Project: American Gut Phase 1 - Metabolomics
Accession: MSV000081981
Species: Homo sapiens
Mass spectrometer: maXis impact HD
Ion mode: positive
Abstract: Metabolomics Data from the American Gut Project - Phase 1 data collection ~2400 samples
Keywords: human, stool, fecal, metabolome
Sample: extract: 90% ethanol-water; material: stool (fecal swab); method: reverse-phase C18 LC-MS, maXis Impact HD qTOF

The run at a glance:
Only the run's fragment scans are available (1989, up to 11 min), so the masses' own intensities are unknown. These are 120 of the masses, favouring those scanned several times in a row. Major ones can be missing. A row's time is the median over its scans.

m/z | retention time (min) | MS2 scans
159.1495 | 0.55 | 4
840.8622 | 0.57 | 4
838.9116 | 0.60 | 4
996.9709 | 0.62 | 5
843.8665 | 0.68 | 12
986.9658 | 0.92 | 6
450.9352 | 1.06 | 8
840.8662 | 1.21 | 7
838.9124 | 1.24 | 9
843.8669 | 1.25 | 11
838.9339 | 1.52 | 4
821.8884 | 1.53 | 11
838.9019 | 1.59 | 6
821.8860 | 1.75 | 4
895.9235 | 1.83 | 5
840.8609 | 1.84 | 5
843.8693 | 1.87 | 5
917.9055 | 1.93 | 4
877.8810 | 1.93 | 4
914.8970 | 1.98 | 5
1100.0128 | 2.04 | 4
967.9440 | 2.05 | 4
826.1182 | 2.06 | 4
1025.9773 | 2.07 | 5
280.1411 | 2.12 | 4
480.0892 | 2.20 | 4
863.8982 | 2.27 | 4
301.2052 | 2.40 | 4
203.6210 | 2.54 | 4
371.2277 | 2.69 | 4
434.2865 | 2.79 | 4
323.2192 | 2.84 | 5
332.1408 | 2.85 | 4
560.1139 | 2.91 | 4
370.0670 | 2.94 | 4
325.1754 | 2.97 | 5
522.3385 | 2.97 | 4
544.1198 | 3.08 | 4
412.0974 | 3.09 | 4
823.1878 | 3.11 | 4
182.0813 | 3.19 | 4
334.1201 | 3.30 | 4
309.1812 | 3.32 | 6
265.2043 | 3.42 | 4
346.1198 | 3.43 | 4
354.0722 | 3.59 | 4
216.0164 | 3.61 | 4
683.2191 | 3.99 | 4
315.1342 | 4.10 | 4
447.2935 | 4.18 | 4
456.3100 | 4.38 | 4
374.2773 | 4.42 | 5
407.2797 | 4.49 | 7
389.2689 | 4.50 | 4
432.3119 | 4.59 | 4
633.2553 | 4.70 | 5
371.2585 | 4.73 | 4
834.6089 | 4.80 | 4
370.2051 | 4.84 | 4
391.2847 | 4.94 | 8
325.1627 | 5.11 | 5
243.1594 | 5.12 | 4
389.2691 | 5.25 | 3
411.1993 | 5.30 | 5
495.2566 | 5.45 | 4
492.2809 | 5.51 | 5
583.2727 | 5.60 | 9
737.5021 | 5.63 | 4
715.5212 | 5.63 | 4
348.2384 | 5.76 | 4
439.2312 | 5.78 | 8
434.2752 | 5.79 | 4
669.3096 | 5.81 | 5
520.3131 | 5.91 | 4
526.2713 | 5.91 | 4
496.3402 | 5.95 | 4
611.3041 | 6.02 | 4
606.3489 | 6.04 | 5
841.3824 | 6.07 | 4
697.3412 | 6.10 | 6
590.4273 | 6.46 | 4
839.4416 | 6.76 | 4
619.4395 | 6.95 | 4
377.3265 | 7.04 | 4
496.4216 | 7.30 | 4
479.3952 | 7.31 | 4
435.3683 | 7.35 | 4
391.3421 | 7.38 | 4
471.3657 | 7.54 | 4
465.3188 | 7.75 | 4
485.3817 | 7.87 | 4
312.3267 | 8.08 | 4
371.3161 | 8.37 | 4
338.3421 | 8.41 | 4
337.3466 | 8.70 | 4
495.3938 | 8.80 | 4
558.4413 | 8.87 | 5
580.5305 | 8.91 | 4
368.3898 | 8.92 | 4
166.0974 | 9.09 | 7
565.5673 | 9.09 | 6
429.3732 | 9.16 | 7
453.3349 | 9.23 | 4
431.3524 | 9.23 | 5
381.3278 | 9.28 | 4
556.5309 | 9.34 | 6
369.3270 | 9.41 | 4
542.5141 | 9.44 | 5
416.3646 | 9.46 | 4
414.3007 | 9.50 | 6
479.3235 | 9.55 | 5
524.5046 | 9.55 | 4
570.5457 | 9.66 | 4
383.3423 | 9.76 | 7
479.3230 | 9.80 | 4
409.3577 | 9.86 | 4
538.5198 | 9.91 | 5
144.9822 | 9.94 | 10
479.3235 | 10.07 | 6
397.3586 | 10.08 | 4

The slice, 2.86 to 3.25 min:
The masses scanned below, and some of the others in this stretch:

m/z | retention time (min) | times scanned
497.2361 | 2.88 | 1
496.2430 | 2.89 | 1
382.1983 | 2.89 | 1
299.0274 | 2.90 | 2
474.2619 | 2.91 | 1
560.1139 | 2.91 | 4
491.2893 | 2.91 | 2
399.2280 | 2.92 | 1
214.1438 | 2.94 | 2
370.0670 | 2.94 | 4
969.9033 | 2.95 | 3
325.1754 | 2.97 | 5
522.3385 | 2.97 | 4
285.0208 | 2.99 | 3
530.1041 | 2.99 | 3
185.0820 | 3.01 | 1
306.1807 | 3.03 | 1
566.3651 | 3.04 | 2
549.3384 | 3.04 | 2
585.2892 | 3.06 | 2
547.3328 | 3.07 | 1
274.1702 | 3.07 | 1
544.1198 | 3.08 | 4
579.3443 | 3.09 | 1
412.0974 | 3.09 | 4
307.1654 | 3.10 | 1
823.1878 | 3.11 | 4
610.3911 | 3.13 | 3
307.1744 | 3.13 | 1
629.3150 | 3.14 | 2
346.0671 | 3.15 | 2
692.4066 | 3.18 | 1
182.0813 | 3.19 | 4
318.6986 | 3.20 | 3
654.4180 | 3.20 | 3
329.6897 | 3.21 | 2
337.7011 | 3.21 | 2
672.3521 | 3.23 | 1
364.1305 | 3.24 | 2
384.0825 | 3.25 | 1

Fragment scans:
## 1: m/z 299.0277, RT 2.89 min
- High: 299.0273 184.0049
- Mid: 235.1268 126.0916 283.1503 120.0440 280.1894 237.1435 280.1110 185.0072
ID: Ion formula probably C10H11N4O3S2+. This scan alone may not settle the call.

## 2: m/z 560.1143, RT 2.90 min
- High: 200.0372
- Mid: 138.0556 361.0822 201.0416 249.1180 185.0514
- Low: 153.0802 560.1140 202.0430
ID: Ion C22H24F2N3O10S+, likely [M+H]+ of C22H23F2N3O10S; structure open.
Chance of each structure for C22H23F2N3O10S [M+H]+: COc1ccnc(CS(=O)c2nc3ccc(OC(F)F)cc3n2C2OC(C(=O)O)C(O)C(O)C2O)c1OC (in silico), p=0.17; not listed, p=0.83

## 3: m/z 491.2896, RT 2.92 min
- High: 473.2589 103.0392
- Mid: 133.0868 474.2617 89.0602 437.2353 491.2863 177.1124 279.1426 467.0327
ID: By mass alone: 133.0868 C6H13O3+, 103.0392 C4H7O3+, 89.0602 C4H9O2+. Possible markers: 133.0868 (polyethylene glycol unit), 89.0602 (polyethylene glycol unit).

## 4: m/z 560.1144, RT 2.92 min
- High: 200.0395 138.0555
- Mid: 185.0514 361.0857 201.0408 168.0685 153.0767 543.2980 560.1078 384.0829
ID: Ion C22H24F2N3O10S+, likely [M+H]+ of C22H23F2N3O10S; structure open. This scan alone may not settle the call.
Chance of each structure for C22H23F2N3O10S [M+H]+: COc1ccnc(CS(=O)c2nc3ccc(OC(F)F)cc3n2C2OC(C(=O)O)C(O)C(O)C2O)c1OC (in silico), p=0.11; not listed, p=0.89
Peak assignments: m/z 153.0767 C5H13O5+; m/z 384.0829 C16H16F2N3O4S+

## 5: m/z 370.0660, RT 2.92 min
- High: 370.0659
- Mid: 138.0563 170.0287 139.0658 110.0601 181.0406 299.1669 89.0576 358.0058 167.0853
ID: Ion formula probably C15H14F2N3O4S+. This scan alone may not settle the call.

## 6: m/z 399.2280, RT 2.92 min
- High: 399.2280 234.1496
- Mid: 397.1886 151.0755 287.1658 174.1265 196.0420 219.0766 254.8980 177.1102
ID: Ion C23H31N2O4+, likely [M+H]+ of C23H30N2O4; structure open.

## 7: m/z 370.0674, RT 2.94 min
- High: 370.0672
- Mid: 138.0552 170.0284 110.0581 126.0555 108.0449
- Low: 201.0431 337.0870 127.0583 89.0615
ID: Ion formula probably C15H14F2N3O4S+.
Peak assignments: m/z 127.0583 C7H11S+; m/z 138.0552 C7H8NO2+; m/z 170.0284 C4H9FNO3S+; m/z 337.0870 C15H13F2N3O4+•; m/z 370.0672 C15H14F2N3O4S+ precursor

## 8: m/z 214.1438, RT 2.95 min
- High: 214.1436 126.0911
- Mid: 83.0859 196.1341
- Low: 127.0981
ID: Ion C11H20NO3+, likely [M+H]+ of C11H19NO3; structure open. This scan alone may not settle the call.
Peak assignments: m/z 83.0859 C6H11+; m/z 126.0911 C7H12NO+ loss of C4H8O2; m/z 196.1341 C11H18NO2+ loss of H2O; m/z 214.1436 C11H20NO3+ precursor

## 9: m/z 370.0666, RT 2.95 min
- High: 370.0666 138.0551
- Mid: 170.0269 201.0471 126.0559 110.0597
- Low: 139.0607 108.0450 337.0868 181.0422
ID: Ion C15H14F2N3O4S+, likely [M+H]+ of C15H13F2N3O4S; structure open. Class: Benzimidazoles.
Peak assignments: m/z 110.0597 C6H8NO+; m/z 138.0551 C7H8NO2+; m/z 181.0422 C5H7F2N2O3+; m/z 337.0868 C15H13F2N3O4+•; m/z 370.0666 C15H14F2N3O4S+ precursor

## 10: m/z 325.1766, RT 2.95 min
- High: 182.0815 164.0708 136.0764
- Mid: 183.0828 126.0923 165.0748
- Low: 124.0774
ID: Ion formula probably C16H25N2O5+. This ion alone may not settle the call.
Peak assignments: m/z 126.0923 C7H12NO+; m/z 136.0764 C8H10NO+; m/z 164.0708 C9H10NO2+; m/z 182.0815 C9H12NO3+

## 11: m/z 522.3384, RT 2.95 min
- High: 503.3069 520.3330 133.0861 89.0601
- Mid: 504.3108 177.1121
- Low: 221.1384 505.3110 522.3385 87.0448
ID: By mass alone: 133.0861 C6H13O3+, 89.0601 C4H9O2+. Possible markers: 133.0861 (polyethylene glycol unit), 89.0601 (polyethylene glycol unit).

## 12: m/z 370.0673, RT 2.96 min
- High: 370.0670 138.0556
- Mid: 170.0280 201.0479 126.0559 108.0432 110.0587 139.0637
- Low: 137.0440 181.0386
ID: Ion C15H14F2N3O4S+, likely [M+H]+ of C15H13F2N3O4S; structure open. Class: Benzimidazoles.
Peak assignments: m/z 137.0440 C5H10FOS+; m/z 370.0670 C15H14F2N3O4S+ precursor

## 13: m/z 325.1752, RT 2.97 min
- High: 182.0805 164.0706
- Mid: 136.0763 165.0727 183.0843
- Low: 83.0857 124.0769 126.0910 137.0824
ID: Ion formula probably C16H25N2O5+. This ion alone may not settle the call.
Peak assignments: m/z 83.0857 C6H11+; m/z 126.0910 C7H12NO+; m/z 136.0763 C8H10NO+; m/z 164.0706 C9H10NO2+; m/z 182.0805 C9H12NO3+

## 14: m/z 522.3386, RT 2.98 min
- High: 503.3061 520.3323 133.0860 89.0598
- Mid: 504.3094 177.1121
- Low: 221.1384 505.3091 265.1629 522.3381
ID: Ion formula probably C22H50NO12+. What was isolated is the M+2 isotope of that ion.

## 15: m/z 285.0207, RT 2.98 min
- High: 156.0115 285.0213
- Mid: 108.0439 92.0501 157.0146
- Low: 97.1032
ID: Likely Sulfachloropyridazine, Nc1ccc(S(=O)(=O)Nc2ccc(Cl)nn2)cc1 (C10H9ClN4O2S, [M+H]+).
Chance of each structure for C10H9ClN4O2S [M+H]+: Sulfachloropyridazine, Nc1ccc(S(=O)(=O)Nc2ccc(Cl)nn2)cc1, p=0.89; Sulfaclozine, Nc1ccc(S(=O)(=O)Nc2cncc(Cl)n2)cc1, p=0.04; not listed, p=0.07
Peak assignments: m/z 92.0501 C6H6N+ (*c1ccc(N)cc1); m/z 108.0439 C6H6NO+; m/z 156.0115 C6H6NO2S+ (*S(=O)(=O)c1ccc(N)cc1); m/z 285.0213 C10H10ClN4O2S+ precursor

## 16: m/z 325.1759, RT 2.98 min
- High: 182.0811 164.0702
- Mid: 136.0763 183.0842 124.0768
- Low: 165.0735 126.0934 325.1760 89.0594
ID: Ion formula probably C16H25N2O5+. This ion alone may not settle the call.
Peak assignments: m/z 124.0768 C7H10NO+; m/z 136.0763 C8H10NO+; m/z 164.0702 C9H10NO2+; m/z 182.0811 C9H12NO3+

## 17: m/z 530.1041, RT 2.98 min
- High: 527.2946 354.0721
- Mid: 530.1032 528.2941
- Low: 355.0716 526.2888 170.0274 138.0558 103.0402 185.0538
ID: Mass differences fit C6H8O6 to 354.0721. By mass alone: 138.0558 C7H8NO2+.

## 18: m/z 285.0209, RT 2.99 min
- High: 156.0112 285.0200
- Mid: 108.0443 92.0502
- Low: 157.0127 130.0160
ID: Sulfachloropyridazine, C10H9ClN4O2S, [M+H]+, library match (level 2). SMILES Nc1ccc(S(=O)(=O)Nc2ccc(Cl)nn2)cc1 The spectrum does not separate it from Sulfaclozine (Nc1ccc(S(=O)(=O)Nc2cncc(Cl)n2)cc1).
Peak assignments: m/z 92.0502 C6H6N+; m/z 108.0443 C6H6NO+; m/z 130.0160 C4H5ClN3+; m/z 156.0112 C6H6NO2S+; m/z 285.0200 C10H10ClN4O2S+ precursor

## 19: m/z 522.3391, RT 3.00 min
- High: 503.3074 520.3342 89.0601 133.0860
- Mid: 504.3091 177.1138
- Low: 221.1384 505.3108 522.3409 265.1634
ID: By mass alone: 133.0860 C6H13O3+, 89.0601 C4H9O2+. Possible markers: 133.0860 (polyethylene glycol unit), 89.0601 (polyethylene glycol unit).

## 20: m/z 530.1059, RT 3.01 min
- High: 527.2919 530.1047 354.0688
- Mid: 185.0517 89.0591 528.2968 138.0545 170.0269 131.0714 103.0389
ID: By mass alone: 103.0389 C4H7O3+, 89.0591 C4H9O2+.

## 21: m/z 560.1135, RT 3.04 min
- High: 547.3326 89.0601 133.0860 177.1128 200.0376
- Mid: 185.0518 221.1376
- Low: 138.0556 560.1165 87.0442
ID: Ion formula probably C22H24F2N3O10S+. This scan alone may not settle the call.
Chance of each structure for C22H23F2N3O10S [M+H]+: COc1ccnc(CS(=O)c2nc3ccc(OC(F)F)cc3n2C2OC(C(=O)O)C(O)C(O)C2O)c1OC (in silico), p=0.11; not listed, p=0.89
Peak assignments: m/z 87.0442 C4H7O2+; m/z 89.0601 C4H9O2+; m/z 133.0860 C6H13O3+; m/z 177.1128 C8H17O4+; m/z 560.1165 C22H24F2N3O10S+ precursor

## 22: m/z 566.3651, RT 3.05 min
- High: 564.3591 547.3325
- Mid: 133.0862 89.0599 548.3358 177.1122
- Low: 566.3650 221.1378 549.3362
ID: By mass alone: 133.0862 C6H13O3+, 89.0599 C4H9O2+. Possible markers: 133.0862 (polyethylene glycol unit), 89.0599 (polyethylene glycol unit).

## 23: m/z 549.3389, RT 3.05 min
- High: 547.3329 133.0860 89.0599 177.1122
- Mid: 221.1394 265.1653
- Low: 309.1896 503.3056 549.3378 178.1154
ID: By mass alone: 133.0860 C6H13O3+, 89.0599 C4H9O2+. Possible markers: 133.0860 (polyethylene glycol unit), 89.0599 (polyethylene glycol unit).

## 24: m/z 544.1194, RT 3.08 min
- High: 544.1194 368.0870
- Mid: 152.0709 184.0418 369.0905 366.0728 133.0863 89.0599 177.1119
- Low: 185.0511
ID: Tentatively COc1ccnc(CSc2nc3cc(OC(F)F)ccc3n2C2OC(C(=O)O)C(O)C(O)C2O)c1OC or a related isomer (C22H23F2N3O9S, [M+H]+). This scan alone may not settle the call.
Chance of each structure for C22H23F2N3O9S [M+H]+: COc1ccnc(CSc2nc3cc(OC(F)F)ccc3n2C2OC(C(=O)O)C(O)C(O)C2O)c1OC, p=0.25; COc1ccnc(CSc2nc3ccc(OC(F)F)cc3n2C2OC(C(=O)O)C(O)C(O)C2O)c1OC (in silico), p=0.04; not listed, p=0.71
Peak assignments: m/z 89.0599 C4H9O2+; m/z 133.0863 C6H13O3+; m/z 152.0709 C8H10NO2+; m/z 184.0418 C5H8F2NO4+; m/z 185.0511 C11H6FN2+; m/z 544.1194 C22H24F2N3O9S+ precursor

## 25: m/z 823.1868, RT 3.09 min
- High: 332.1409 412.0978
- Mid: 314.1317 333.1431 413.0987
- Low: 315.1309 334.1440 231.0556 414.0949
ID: Ion formula probably C34H37F2N6O12S2+.

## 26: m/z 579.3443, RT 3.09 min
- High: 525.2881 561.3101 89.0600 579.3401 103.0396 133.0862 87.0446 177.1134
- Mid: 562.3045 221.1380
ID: By mass alone: 133.0862 C6H13O3+, 103.0396 C4H7O3+, 89.0600 C4H9O2+, 87.0446 C4H7O2+. Possible markers: 133.0862 (polyethylene glycol unit), 89.0600 (polyethylene glycol unit).

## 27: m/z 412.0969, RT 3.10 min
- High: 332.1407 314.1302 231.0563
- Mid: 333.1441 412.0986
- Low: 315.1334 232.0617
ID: Likely sulfociprofloxacin, O=C(O)c1cn(C2CC2)c2cc(N3CCN(S(=O)(=O)O)CC3)c(F)cc2c1=O (C17H18FN3O6S, [M+H]+). Class: Quinolines and derivatives.
Chance of each structure for C17H18FN3O6S [M+H]+: sulfociprofloxacin, O=C(O)c1cn(C2CC2)c2cc(N3CCN(S(=O)(=O)O)CC3)c(F)cc2c1=O, p=0.77; not listed, p=0.23
Peak assignments: m/z 314.1302 C17H17FN3O2+ loss of H2O4S; m/z 332.1407 C17H19FN3O3+ (*N1CCN(c2cc3c(cc2F)c(=O)c(C(=O)O)cn3C2CC2)CC1); m/z 412.0986 C17H19FN3O6S+ precursor

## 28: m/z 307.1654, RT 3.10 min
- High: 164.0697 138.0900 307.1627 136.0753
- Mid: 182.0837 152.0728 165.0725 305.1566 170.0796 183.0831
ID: Ion formula probably C16H23N2O4+. This scan alone may not settle the call.

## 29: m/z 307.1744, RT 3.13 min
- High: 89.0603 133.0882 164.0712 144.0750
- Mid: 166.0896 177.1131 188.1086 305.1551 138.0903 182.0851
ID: By mass alone: 89.0603 C4H9O2+. Possible markers: 89.0603 (polyethylene glycol unit).

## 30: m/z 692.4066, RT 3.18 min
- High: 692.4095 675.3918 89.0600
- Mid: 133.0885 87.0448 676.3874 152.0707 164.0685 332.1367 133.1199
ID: Ion formula C30H62NO16+; adduct and structure open. This scan alone may not settle the call.

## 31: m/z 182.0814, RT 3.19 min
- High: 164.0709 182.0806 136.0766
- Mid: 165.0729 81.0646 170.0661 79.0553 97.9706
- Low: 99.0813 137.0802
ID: Ion C9H12NO3+, likely [M+H]+ of C9H11NO3; structure open. This scan alone may not settle the call.
Peak assignments: m/z 79.0553 C6H7+; m/z 99.0813 C6H11O+ loss of C3HNO2; m/z 136.0766 C8H10NO+ loss of CH2O2; m/z 164.0709 C9H10NO2+ loss of H2O; m/z 182.0806 C9H12NO3+ precursor

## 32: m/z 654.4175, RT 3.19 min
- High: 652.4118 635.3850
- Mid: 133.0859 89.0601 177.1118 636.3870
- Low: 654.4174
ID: Likely HO-PEG14-OH, OCCOCCOCCOCCOCCOCCOCCOCCOCCOCCOCCOCCOCCOCCO (C28H58O15, [M+NH4]+). What was isolated is the M+2 isotope of that ion.

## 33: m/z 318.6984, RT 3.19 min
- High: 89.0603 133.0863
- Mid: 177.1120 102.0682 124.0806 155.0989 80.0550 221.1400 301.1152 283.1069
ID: By mass alone: 89.0603 C4H9O2+. Possible markers: 89.0603 (polyethylene glycol unit).

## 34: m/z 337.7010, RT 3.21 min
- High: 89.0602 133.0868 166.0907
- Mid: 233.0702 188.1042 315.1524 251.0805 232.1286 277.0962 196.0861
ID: By mass alone: 133.0868 C6H13O3+, 89.0602 C4H9O2+. Possible markers: 133.0868 (polyethylene glycol unit), 89.0602 (polyethylene glycol unit).

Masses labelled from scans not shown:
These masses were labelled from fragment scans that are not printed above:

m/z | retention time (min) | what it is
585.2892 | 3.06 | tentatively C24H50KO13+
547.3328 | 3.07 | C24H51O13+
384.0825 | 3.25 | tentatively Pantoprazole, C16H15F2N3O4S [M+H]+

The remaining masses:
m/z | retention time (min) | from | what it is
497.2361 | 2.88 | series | likely a PEG-type polymer or detergent, in a series 44.026 Da apart in neutral mass
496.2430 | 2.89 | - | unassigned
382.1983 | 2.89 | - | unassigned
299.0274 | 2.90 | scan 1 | tentatively C10H11N4O3S2+
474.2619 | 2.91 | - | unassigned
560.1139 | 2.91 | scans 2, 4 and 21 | probably C22H23F2N3O10S [M+H]+
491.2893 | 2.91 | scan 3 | unassigned
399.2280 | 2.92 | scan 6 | probably C23H30N2O4 [M+H]+
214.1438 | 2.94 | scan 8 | probably C11H19NO3 [M+H]+
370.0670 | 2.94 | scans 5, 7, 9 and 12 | probably C15H13F2N3O4S [M+H]+
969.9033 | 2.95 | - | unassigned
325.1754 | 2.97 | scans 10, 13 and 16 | tentatively C16H25N2O5+
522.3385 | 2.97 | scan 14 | perhaps an isotope peak of C22H50NO12+, in a PEG-type series, so probably a contaminant
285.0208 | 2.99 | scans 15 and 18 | likely Sulfachloropyridazine, C10H9ClN4O2S [M+H]+, often an added standard
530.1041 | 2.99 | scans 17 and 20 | unassigned
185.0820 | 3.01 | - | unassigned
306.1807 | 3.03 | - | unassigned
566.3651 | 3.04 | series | likely a PEG-type polymer or detergent, in a series 44.026 Da apart in neutral mass
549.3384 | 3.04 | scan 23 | unassigned
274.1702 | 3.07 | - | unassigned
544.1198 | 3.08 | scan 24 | tentatively COc1ccnc(CSc2nc3cc(OC(F)F)ccc3n2C2OC(C(=O)O)C(O)C(O)C2O)c1OC or an isomer, C22H23F2N3O9S [M+H]+
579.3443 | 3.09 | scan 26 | unassigned
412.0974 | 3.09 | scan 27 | likely sulfociprofloxacin, C17H18FN3O6S [M+H]+
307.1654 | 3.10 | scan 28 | tentatively C16H23N2O4+
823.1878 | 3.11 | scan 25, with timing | probably [2M+H]+ of the molecule that gives 412.0974 (likely sulfociprofloxacin)
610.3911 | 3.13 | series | likely a PEG-type polymer or detergent, in a series 44.026 Da apart in neutral mass
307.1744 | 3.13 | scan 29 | unassigned
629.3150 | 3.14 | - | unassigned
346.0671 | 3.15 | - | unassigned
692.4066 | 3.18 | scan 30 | probably C30H62NO16+
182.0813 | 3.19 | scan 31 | probably C9H11NO3 [M+H]+
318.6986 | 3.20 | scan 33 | unassigned
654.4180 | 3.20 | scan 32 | perhaps an isotope peak of C28H62NO15+, in a PEG-type series, so probably a contaminant
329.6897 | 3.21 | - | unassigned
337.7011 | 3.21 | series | likely a PEG-type polymer or detergent, in a series 44.026 Da apart in neutral mass
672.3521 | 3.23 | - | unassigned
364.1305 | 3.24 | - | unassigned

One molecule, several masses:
- At 3.09 min, 2 masses probably come from one molecule, likely sulfociprofloxacin (C17H18FN3O6S): 412.0974 [M+H]+ and 823.1878 [2M+H]+.